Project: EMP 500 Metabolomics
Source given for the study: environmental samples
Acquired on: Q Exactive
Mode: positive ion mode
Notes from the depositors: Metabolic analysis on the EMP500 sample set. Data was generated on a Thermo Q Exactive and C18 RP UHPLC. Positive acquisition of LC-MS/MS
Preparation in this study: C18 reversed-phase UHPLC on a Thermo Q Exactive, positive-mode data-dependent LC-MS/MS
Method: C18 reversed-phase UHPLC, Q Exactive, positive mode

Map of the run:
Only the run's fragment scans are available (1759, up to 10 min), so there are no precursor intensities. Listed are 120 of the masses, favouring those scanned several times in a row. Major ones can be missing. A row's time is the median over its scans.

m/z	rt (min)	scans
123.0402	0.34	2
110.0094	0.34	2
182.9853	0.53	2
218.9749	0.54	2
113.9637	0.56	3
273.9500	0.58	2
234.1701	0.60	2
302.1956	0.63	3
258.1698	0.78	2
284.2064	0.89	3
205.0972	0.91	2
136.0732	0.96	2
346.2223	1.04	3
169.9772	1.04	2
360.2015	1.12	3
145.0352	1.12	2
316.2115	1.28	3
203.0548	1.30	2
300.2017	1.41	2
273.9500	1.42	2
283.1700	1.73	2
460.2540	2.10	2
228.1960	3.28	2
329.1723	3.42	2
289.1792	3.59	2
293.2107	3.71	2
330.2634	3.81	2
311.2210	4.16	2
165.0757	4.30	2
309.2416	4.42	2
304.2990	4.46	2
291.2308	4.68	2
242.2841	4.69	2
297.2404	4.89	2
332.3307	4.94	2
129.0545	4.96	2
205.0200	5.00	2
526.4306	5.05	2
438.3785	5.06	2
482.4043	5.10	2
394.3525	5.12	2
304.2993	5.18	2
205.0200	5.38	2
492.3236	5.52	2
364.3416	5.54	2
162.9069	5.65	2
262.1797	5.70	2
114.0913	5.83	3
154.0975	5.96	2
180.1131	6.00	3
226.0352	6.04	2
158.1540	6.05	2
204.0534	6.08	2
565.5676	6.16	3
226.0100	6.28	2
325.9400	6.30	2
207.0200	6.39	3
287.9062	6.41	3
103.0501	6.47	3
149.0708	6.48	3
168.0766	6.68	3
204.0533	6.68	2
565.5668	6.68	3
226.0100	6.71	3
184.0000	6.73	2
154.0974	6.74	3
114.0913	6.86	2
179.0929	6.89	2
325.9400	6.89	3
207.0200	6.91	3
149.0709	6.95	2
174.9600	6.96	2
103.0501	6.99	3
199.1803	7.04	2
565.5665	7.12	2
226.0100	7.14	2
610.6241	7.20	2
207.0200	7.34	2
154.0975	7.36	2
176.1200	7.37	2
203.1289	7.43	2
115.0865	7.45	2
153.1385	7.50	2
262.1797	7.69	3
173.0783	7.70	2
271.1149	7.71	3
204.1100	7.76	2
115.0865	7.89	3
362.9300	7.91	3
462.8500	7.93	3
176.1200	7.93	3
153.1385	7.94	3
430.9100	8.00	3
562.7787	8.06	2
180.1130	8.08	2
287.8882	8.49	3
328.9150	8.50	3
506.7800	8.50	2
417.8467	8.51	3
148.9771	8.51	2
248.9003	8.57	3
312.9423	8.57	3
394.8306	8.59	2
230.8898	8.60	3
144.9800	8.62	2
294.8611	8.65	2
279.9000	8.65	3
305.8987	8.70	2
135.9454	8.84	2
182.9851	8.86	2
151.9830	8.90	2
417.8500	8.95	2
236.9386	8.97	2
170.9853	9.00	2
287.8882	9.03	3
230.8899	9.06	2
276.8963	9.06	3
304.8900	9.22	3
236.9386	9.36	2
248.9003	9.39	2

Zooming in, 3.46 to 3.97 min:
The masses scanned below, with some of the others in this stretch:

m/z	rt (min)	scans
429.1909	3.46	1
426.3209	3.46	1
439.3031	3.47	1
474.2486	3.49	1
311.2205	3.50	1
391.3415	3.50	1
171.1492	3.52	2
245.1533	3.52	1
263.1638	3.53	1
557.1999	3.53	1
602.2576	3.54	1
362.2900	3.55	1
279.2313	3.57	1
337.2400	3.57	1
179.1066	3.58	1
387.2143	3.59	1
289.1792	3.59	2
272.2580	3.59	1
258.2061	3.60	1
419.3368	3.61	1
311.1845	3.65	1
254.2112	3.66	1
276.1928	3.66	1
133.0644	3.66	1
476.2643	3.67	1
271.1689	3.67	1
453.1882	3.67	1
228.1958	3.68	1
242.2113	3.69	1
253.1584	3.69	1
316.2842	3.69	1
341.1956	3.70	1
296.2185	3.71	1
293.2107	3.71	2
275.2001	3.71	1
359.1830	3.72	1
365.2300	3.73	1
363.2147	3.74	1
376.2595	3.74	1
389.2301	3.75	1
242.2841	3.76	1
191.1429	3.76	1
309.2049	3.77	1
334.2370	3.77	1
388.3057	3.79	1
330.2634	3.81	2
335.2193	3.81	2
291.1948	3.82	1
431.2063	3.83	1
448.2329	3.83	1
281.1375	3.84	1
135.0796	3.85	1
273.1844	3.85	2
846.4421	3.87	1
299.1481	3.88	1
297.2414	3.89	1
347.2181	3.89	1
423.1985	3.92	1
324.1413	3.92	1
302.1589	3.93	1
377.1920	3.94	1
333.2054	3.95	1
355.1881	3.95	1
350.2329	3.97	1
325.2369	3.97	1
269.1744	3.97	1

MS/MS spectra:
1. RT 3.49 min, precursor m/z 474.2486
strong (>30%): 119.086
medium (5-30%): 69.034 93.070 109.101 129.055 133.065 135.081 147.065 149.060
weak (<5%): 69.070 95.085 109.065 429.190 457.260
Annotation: Formula only (level 4): C25H33N5O3, [M+Na]+.
Peak assignments: 429.190 C23H26N4NaO3+ (C2H7N lost); 149.060 C9H9O2+; 147.065 C5H8N4Na+; 135.081 C9H11O+; 133.065 C9H9O+; 129.055 C6H9O3+; 119.086 C9H11+; 109.101 C8H13+; 109.065 C7H9O+; 95.085 C7H11+; 93.070 C7H9+; 69.070 C5H9+; 69.034 C4H5O+

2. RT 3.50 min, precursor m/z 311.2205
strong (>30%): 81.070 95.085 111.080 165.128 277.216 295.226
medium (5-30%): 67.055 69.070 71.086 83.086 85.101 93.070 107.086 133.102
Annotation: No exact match. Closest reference: FA 18:3;O ([M+H]+ 295.2268), shifted by +15.9949 (+O). That gives C18H30O4 ([M+H]+). Suggests an extra oxygen (hydroxylated or oxidized form). Treat the relationship as a lead only.
Peak assignments: 165.128 C11H17O+; 133.102 C10H13+; 111.080 C7H11O+; 107.086 C8H11+; 95.085 C7H11+; 93.070 C7H9+; 85.101 C6H13+; 83.086 C6H11+; 81.070 C6H9+; 71.086 C5H11+; 69.070 C5H9+; 67.055 C5H7+

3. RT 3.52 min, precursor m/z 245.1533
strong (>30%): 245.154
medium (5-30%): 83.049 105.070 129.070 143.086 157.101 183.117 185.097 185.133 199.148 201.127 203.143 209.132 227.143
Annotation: Composition C16H21O2+; not identified further. Confidence 1.00.
Peak assignments: 245.154 C16H21O2+ precursor; 227.143 C16H19O+ (H2O lost); 209.132 C16H17+ (2 H2O lost); 203.143 C14H19O+ (C2H2O lost); 201.127 C14H17O+ (C2H4O lost); 199.148 C15H19+ (CH2O2 lost); 185.133 C14H17+ (C2H4O2 lost); 185.097 C13H13O+ (C3H8O lost); 183.117 C14H15+ (C2H6O2 lost); 157.101 C12H13+ (C4H8O2 lost); 143.086 C11H11+; 129.070 C10H9+; 105.070 C8H9+; 83.049 C5H7O+

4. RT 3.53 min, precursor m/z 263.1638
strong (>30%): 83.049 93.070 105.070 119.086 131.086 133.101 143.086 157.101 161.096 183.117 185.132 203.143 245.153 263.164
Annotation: Composition C16H23O3+; not identified further. Confidence 1.00.
Peak assignments: 263.164 C16H23O3+ precursor; 245.153 C16H21O2+ (H2O lost); 203.143 C14H19O+ (C2H4O2 lost); 185.132 C14H17+ (C2H6O3 lost); 183.117 C14H15+; 161.096 C11H13O+; 157.101 C12H13+; 143.086 C11H11+; 133.101 C10H13+; 131.086 C10H11+; 119.086 C9H11+; 105.070 C8H9+; 93.070 C7H9+; 83.049 C5H7O+

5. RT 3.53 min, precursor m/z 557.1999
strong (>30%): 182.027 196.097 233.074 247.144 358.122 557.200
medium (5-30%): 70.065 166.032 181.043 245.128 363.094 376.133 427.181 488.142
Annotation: Fragments with one fitting formula: 70.065 C4H8N+. Often a marker: 70.065 (proline immonium); isomers are possible. Formula candidates: C21H37N2O13S+, score 0.18. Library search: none.

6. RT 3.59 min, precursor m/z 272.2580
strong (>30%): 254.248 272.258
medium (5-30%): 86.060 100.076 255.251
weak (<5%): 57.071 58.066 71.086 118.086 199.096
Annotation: Ion C16H34NO2+, likely [M+H]+ of C16H33NO2; structure open. Confidence 0.81.
Peak assignments: 272.258 C16H34NO2+ precursor; 254.248 C16H32NO+ (H2O lost); 100.076 C5H10NO+; 86.060 C4H8NO+
Candidates for C16H33NO2 [M+H]+, with the chance of each: CCCCCCCCCCCCN1CCOC(O)C1 (in silico) (0.11); none of these (0.89)

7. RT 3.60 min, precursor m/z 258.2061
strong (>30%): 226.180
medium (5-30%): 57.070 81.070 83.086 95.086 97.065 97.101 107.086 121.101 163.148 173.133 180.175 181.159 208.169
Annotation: Ion C14H28NO3+, likely [M+H]+ of C14H27NO3; structure open. Confidence 0.98. Class: Fatty Acyls.
Peak assignments: 226.180 C13H24NO2+ (CH4O lost); 208.169 C13H22NO+; 181.159 C12H21O+ (C2H7NO2 lost); 180.175 C12H22N+ (C2H6O3 lost); 173.133 C13H17+; 163.148 C12H19+; 121.101 C9H13+; 107.086 C8H11+; 97.101 C7H13+; 97.065 C6H9O+; 95.086 C7H11+; 83.086 C6H11+; 81.070 C6H9+; 57.070 C4H9+
Candidates for C14H27NO3 [M+H]+, with the chance of each: COC(=O)CCCCCCCCCCCC(N)=O (in silico) (0.09); 14-amino-14-oxotetradecanoic acid, NC(=O)CCCCCCCCCCCCC(=O)O (in silico) (0.03); none of these (0.88)

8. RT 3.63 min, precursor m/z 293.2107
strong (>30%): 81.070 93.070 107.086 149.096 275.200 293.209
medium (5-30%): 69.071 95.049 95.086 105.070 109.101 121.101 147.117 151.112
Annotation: Composition C18H29O3+; not identified further. Confidence 1.00. Class: Fatty Acyls.
Peak assignments: 293.209 C18H29O3+ precursor; 275.200 C18H27O2+ (H2O lost); 151.112 C10H15O+; 149.096 C10H13O+; 147.117 C11H15+; 121.101 C9H13+; 109.101 C8H13+; 107.086 C8H11+; 105.070 C8H9+; 95.086 C7H11+; 95.049 C6H7O+; 93.070 C7H9+; 81.070 C6H9+; 69.071 C5H9+

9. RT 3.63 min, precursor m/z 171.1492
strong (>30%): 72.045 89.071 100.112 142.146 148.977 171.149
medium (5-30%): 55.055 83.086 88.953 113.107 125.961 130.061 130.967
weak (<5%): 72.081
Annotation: Ion C9H19N2O+, likely [M+H]+ of C9H18N2O; structure open. Confidence 0.90.
Peak assignments: 171.149 C9H19N2O+ precursor; 113.107 C6H13N2+ (C3H6O lost); 100.112 C6H14N+ (C3H5NO lost); 89.071 C3H9N2O+ (C6H10 lost); 83.086 C6H11+ (C3H8N2O lost); 72.081 C4H10N+ (C5H9NO lost); 72.045 C3H6NO+ (C6H13N lost); 55.055 C4H7+
Candidates for C9H18N2O [M+H]+, with the chance of each: 3-Cyclohexyl-1,1-dimethylurea, CN(C)C(=O)NC1CCCCC1 (0.33); 1-Cyclohexyl-3-ethylurea, CCNC(=O)NC1CCCCC1 (0.04); none of these (0.63)

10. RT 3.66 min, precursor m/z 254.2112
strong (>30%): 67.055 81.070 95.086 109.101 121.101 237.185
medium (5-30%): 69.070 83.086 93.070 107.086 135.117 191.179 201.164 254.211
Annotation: Composition C15H28NO2+; not identified further. Confidence 1.00.
Peak assignments: 254.211 C15H28NO2+ precursor; 237.185 C15H25O2+ (NH3 lost); 201.164 C15H21+ (2 H2O + NH3 lost); 191.179 C14H23+ (CH5NO2 lost); 135.117 C10H15+; 121.101 C9H13+; 109.101 C8H13+; 107.086 C8H11+; 95.086 C7H11+; 93.070 C7H9+; 83.086 C6H11+; 81.070 C6H9+; 69.070 C5H9+; 67.055 C5H7+

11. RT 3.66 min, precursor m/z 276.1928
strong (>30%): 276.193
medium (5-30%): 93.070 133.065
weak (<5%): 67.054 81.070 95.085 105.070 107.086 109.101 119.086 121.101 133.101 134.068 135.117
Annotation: Fragments with one fitting formula: 135.117 C10H15+, 121.101 C9H13+, 109.101 C8H13+, 107.086 C8H11+, 95.085 C7H11+, 93.070 C7H9+, 81.070 C6H9+, 67.054 C5H7+. Formula: undetermined. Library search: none.

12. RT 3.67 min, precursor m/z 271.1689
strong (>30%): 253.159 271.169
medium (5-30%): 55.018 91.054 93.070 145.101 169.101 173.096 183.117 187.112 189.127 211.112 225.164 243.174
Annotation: Composition C18H23O2+; not identified further. Confidence 0.99.
Peak assignments: 271.169 C18H23O2+ precursor; 253.159 C18H21O+ (H2O lost); 243.174 C17H23O+ (CO lost); 225.164 C17H21+ (CH2O2 lost); 211.112 C15H15O+ (C3H8O lost); 189.127 C13H17O+ (C5H6O lost); 187.112 C13H15O+ (C5H8O lost); 183.117 C14H15+ (C4H8O2 lost); 173.096 C12H13O+ (C6H10O lost); 169.101 C13H13+; 145.101 C11H13+; 93.070 C7H9+; 91.054 C7H7+; 55.018 C3H3O+

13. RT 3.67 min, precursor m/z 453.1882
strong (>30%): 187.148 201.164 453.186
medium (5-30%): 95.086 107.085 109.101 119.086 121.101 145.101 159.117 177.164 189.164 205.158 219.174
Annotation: Composition C24H30NaO7+; not identified further. Another ion of the same compound would help confirm this. Confidence 0.93.
Peak assignments: 453.186 C24H30NaO7+ precursor; 219.174 C15H23O+; 205.158 C14H21O+; 201.164 C15H21+; 189.164 C14H21+; 187.148 C14H19+; 177.164 C13H21+; 159.117 C12H15+; 145.101 C11H13+; 121.101 C9H13+; 119.086 C9H11+; 109.101 C8H13+; 107.085 C8H11+; 95.086 C7H11+

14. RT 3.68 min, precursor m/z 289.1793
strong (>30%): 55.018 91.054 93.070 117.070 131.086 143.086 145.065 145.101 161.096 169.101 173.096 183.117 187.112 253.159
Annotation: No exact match. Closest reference: prostaglandin J2, CCCCCC(O)C=CC1=C(C=CCCCCC(=O)O)CCC1=O ([M+H-H2O]+ 317.2111), shifted by -28.0313 (-C2H4). Ion formula C18H25O3+. The formula is firmer than the structure.
Peak assignments: 253.159 C18H21O+ (2 H2O lost); 187.112 C13H15O+; 183.117 C14H15+; 173.096 C12H13O+; 169.101 C13H13+; 161.096 C11H13O+; 145.101 C11H13+; 145.065 C10H9O+; 143.086 C11H11+; 131.086 C10H11+; 117.070 C9H9+; 93.070 C7H9+; 91.054 C7H7+; 55.018 C3H3O+

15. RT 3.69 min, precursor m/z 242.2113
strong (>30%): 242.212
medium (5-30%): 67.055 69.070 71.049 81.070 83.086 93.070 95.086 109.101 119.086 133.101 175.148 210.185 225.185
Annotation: Composition C14H28NO2+; not identified further. Confidence 1.00.
Peak assignments: 242.212 C14H28NO2+ precursor; 225.185 C14H25O2+ (NH3 lost); 210.185 C13H24NO+ (CH4O lost); 175.148 C13H19+; 133.101 C10H13+; 119.086 C9H11+; 109.101 C8H13+; 95.086 C7H11+; 93.070 C7H9+; 83.086 C6H11+; 81.070 C6H9+; 71.049 C4H7O+; 69.070 C5H9+; 67.055 C5H7+

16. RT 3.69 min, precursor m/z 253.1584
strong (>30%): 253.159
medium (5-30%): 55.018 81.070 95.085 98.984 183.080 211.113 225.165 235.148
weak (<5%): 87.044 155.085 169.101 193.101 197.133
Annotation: Composition C18H21O+; not identified further. Confidence 1.00.
Peak assignments: 253.159 C18H21O+ precursor; 235.148 C18H19+ (H2O lost); 225.165 C17H21+ (CO lost); 211.113 C15H15O+ (C3H6 lost); 197.133 C15H17+ (C3H4O lost); 193.101 C15H13+ (C3H8O lost); 183.080 C13H11O+ (C5H10 lost); 169.101 C13H13+ (C5H8O lost); 155.085 C12H11+ (C6H10O lost); 95.085 C7H11+; 81.070 C6H9+; 55.018 C3H3O+

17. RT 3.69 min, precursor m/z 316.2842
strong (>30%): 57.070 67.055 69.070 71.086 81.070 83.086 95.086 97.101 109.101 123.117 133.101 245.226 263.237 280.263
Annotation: Composition C18H38NO3+; not identified further. Confidence 1.00.
Peak assignments: 280.263 C18H34NO+ (2 H2O lost); 263.237 C18H31O+ (2 H2O + NH3 lost); 245.226 C18H29+; 133.101 C10H13+; 123.117 C9H15+; 109.101 C8H13+; 97.101 C7H13+; 95.086 C7H11+; 83.086 C6H11+; 81.070 C6H9+; 71.086 C5H11+; 69.070 C5H9+; 67.055 C5H7+; 57.070 C4H9+

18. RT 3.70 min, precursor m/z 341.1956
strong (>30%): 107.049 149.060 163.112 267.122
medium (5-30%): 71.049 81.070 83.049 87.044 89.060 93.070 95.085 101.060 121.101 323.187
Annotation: Ion C18H29O6+, likely [M+H]+ of C18H28O6; structure open. Confidence 0.96.
Peak assignments: 323.187 C18H27O5+ (H2O lost); 267.122 C14H19O5+ (C4H10O lost); 163.112 C11H15O+; 149.060 C9H9O2+; 121.101 C9H13+; 107.049 C7H7O+; 101.060 C5H9O2+; 95.085 C7H11+; 93.070 C7H9+; 89.060 C4H9O2+; 87.044 C4H7O2+; 83.049 C5H7O+; 81.070 C6H9+; 71.049 C4H7O+
Candidates for C18H28O6 [M+H]+, with the chance of each: CC(C)(C)c1cc(CCC(=O)OCC(CO)(CO)CO)ccc1O (in silico) (0.21); none of these (0.79)

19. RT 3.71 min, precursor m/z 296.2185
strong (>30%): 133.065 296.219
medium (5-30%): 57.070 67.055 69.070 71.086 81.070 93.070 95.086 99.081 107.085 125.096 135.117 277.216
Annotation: Fragments with one fitting formula: 99.081 C6H11O+, 95.086 C7H11+, 93.070 C7H9+, 81.070 C6H9+, 71.086 C5H11+, 69.070 C5H9+, 67.055 C5H7+, 57.070 C4H9+. Formula: undetermined. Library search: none.

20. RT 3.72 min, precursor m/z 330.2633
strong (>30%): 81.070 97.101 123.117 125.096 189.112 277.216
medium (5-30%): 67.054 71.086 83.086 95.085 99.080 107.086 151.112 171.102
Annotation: Ion C18H36NO4+, likely [M+NH4]+ of C18H32O4; structure open. Confidence 0.97.
Peak assignments: 277.216 C18H29O2+ (2 H2O + NH3 lost); 189.112 C9H17O4+; 171.102 C9H15O3+; 151.112 C10H15O+; 125.096 C8H13O+; 123.117 C9H15+; 107.086 C8H11+; 99.080 C6H11O+; 97.101 C7H13+; 95.085 C7H11+; 83.086 C6H11+; 81.070 C6H9+; 71.086 C5H11+; 67.054 C5H7+

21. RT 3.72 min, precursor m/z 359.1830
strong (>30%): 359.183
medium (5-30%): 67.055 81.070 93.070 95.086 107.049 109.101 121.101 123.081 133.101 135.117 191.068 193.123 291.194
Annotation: Ion formula probably C19H28NaO5+. Confidence 0.56.
Peak assignments: 359.183 C19H28NaO5+ precursor; 193.123 C12H17O2+; 191.068 C9H12NaO3+; 135.117 C10H15+; 133.101 C10H13+; 123.081 C8H11O+; 121.101 C9H13+; 109.101 C8H13+; 107.049 C7H7O+; 95.086 C7H11+; 93.070 C7H9+; 81.070 C6H9+; 67.055 C5H7+

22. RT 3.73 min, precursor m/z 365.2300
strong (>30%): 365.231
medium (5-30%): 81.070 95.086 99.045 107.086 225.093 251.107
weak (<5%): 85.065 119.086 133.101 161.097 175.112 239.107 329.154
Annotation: Ion formula probably C21H33O5+. This scan alone may not settle the call.

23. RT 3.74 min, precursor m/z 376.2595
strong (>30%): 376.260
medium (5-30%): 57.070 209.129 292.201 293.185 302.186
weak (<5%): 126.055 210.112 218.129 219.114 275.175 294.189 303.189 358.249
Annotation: Composition C21H34N3O3+; not identified further. Confidence 0.93.
Peak assignments: 376.260 C21H34N3O3+ precursor; 358.249 C21H32N3O2+ (H2O lost); 302.186 C17H24N3O2+ (C4H10O lost); 293.185 C16H25N2O3+ (C5H9N lost); 292.201 C16H26N3O2+ (C5H8O lost); 275.175 C16H23N2O2+; 219.114 C12H15N2O2+; 218.129 C12H16N3O+; 210.112 C11H16NO3+; 209.129 C11H17N2O2+; 126.055 C6H8NO2+; 57.070 C4H9+

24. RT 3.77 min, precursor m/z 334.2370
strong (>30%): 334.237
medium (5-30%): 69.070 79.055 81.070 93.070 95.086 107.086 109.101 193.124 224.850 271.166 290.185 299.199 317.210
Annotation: Ion C20H32NO3+, likely [M+NH4]+ of C20H28O3; structure open. Confidence 0.70.
Peak assignments: 334.237 C20H32NO3+ precursor; 317.210 C20H29O3+ (NH3 lost); 299.199 C20H27O2+ (H2O + NH3 lost); 109.101 C8H13+; 107.086 C8H11+; 95.086 C7H11+; 93.070 C7H9+; 81.070 C6H9+; 79.055 C6H7+; 69.070 C5H9+

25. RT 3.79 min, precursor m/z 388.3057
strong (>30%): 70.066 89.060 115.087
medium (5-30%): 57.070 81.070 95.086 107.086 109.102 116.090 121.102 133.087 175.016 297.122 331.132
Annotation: Composition C21H42NO5+; not identified further. This scan alone may not settle the call. Confidence 0.92.
Peak assignments: 121.102 C9H13+; 109.102 C8H13+; 107.086 C8H11+; 95.086 C7H11+; 81.070 C6H9+; 57.070 C4H9+

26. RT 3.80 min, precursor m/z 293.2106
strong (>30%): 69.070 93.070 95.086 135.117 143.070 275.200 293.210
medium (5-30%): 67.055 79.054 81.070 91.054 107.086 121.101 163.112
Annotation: Composition C18H29O3+; not identified further. Confidence 0.99. Class: Fatty Acyls.
Peak assignments: 293.210 C18H29O3+ precursor; 275.200 C18H27O2+ (H2O lost); 163.112 C11H15O+; 143.070 C7H11O3+; 135.117 C10H15+; 121.101 C9H13+; 107.086 C8H11+; 95.086 C7H11+; 93.070 C7H9+; 91.054 C7H7+; 81.070 C6H9+; 79.054 C6H7+; 69.070 C5H9+; 67.055 C5H7+

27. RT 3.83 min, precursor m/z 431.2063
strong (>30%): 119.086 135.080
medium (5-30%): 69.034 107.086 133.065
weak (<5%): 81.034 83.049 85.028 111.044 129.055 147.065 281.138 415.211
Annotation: Ion formula probably C24H31O7+. Confidence 0.58.
Peak assignments: 135.080 C9H11O+; 133.065 C9H9O+; 129.055 C6H9O3+; 119.086 C9H11+; 107.086 C8H11+; 69.034 C4H5O+

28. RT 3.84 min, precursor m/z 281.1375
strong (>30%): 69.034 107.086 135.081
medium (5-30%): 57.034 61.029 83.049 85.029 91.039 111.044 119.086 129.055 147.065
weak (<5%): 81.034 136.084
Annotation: Composition C15H21O5+; not identified further. Confidence 1.00.
Peak assignments: 147.065 C6H11O4+; 135.081 C9H11O+; 129.055 C6H9O3+; 119.086 C9H11+; 111.044 C6H7O2+; 107.086 C8H11+; 91.039 C3H7O3+; 85.029 C4H5O2+; 83.049 C5H7O+; 81.034 C5H5O+; 69.034 C4H5O+; 61.029 C2H5O2+; 57.034 C3H5O+
Candidates for C15H22O6 [M+H-H2O]+, with the chance of each: Cc1ccc(C2OC(CO)C(O)C(C(O)CO)O2)cc1C (0.27); Cc1ccc(C2OCC(O)C(C(O)C(O)CO)O2)cc1C (0.09); Cc1ccc(C2OCC(O)C(C(O)C(O)CO)O2)c(C)c1 (0.07); none of these (0.57)

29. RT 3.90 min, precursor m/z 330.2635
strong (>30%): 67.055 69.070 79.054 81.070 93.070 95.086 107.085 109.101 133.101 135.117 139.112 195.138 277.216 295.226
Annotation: Ion C18H36NO4+, likely [M+NH4]+ of C18H32O4; structure open. Confidence 0.93.
Peak assignments: 295.226 C18H31O3+ (H2O + NH3 lost); 277.216 C18H29O2+ (2 H2O + NH3 lost); 139.112 C9H15O+; 135.117 C10H15+; 133.101 C10H13+; 109.101 C8H13+; 107.085 C8H11+; 95.086 C7H11+; 93.070 C7H9+; 81.070 C6H9+; 79.054 C6H7+; 69.070 C5H9+; 67.055 C5H7+

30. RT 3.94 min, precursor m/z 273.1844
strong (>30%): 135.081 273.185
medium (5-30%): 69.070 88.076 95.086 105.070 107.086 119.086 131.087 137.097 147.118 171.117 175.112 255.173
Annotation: Composition C18H25O2+; not identified further. Confidence 0.99.
Peak assignments: 273.185 C18H25O2+ precursor; 255.173 C18H23O+ (H2O lost); 175.112 C12H15O+ (C6H10O lost); 171.117 C13H15+; 147.118 C11H15+; 137.097 C9H13O+; 135.081 C9H11O+; 131.087 C10H11+; 119.086 C9H11+; 107.086 C8H11+; 105.070 C8H9+; 95.086 C7H11+; 69.070 C5H9+

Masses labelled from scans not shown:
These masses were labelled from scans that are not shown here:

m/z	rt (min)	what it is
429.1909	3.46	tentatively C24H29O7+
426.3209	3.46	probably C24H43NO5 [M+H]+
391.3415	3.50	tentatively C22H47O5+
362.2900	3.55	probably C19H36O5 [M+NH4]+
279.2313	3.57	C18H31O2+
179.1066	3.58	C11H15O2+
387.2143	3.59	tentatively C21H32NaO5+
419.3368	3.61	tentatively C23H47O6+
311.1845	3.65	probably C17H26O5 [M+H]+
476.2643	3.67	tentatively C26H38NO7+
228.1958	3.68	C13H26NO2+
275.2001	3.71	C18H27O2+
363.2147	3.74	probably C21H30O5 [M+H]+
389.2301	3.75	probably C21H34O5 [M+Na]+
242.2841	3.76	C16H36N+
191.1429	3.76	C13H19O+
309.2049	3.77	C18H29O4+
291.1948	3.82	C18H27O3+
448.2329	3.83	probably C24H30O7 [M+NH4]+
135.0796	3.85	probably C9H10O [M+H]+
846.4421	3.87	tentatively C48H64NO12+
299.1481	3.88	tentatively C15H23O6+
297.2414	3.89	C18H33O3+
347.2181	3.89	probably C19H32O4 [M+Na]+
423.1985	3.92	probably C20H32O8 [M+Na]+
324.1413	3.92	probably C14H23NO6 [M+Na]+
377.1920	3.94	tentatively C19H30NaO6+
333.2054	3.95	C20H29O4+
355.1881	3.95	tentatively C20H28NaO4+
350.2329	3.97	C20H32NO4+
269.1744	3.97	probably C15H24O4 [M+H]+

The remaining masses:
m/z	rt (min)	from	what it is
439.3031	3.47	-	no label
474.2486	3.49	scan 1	probably C25H33N5O3 [M+Na]+
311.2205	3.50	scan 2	probably C18H30O4 [M+H]+
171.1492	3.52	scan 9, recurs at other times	probably C9H18N2O [M+H]+ (perhaps background, or a peak's tail)
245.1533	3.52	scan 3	C16H21O2+
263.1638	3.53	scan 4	C16H23O3+
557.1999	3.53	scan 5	no label
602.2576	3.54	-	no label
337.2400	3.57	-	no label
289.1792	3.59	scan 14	C18H25O3+
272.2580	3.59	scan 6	probably C16H33NO2 [M+H]+
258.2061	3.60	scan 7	probably C14H27NO3 [M+H]+
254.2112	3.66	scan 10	C15H28NO2+
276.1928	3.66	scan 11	no label
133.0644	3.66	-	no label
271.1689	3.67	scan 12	C18H23O2+
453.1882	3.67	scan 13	probably C24H30NaO7+
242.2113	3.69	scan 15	C14H28NO2+
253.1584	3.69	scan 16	C18H21O+
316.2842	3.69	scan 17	C18H38NO3+
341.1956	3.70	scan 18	probably C18H28O6 [M+H]+
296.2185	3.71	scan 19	no label
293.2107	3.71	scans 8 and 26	C18H29O3+
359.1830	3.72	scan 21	tentatively C19H28NaO5+
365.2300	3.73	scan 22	tentatively C21H33O5+
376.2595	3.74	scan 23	C21H34N3O3+
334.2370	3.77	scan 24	probably C20H28O3 [M+NH4]+
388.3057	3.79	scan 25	probably C21H42NO5+
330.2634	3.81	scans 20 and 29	probably C18H32O4 [M+NH4]+
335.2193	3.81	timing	probably [M+Na]+ of the molecule that gives 330.2634 (C18H32O4)
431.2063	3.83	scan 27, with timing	probably [M+H]+ of the molecule that gives 448.2329 (C24H30O7)
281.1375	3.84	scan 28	C15H21O5+
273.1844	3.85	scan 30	C18H25O2+
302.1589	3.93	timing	probably [M+H]+ of the molecule that gives 324.1413 (C14H23NO6)
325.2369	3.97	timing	probably [M+H]+ of the molecule that gives 347.2181 (C19H32O4)

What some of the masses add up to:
- At 3.81 min, 2 masses probably come from one molecule, C18H32O4: 330.2634 [M+NH4]+ and 335.2193 [M+Na]+.
- At 3.83 min, 2 masses probably come from one molecule, C24H30O7: 448.2329 [M+NH4]+ and 431.2063 [M+H]+.
- At 3.89 min, 2 masses probably come from one molecule, C19H32O4: 347.2181 [M+Na]+ and 325.2369 [M+H]+.
- At 3.92 min, 2 masses probably come from one molecule, C14H23NO6: 324.1413 [M+Na]+ and 302.1589 [M+H]+.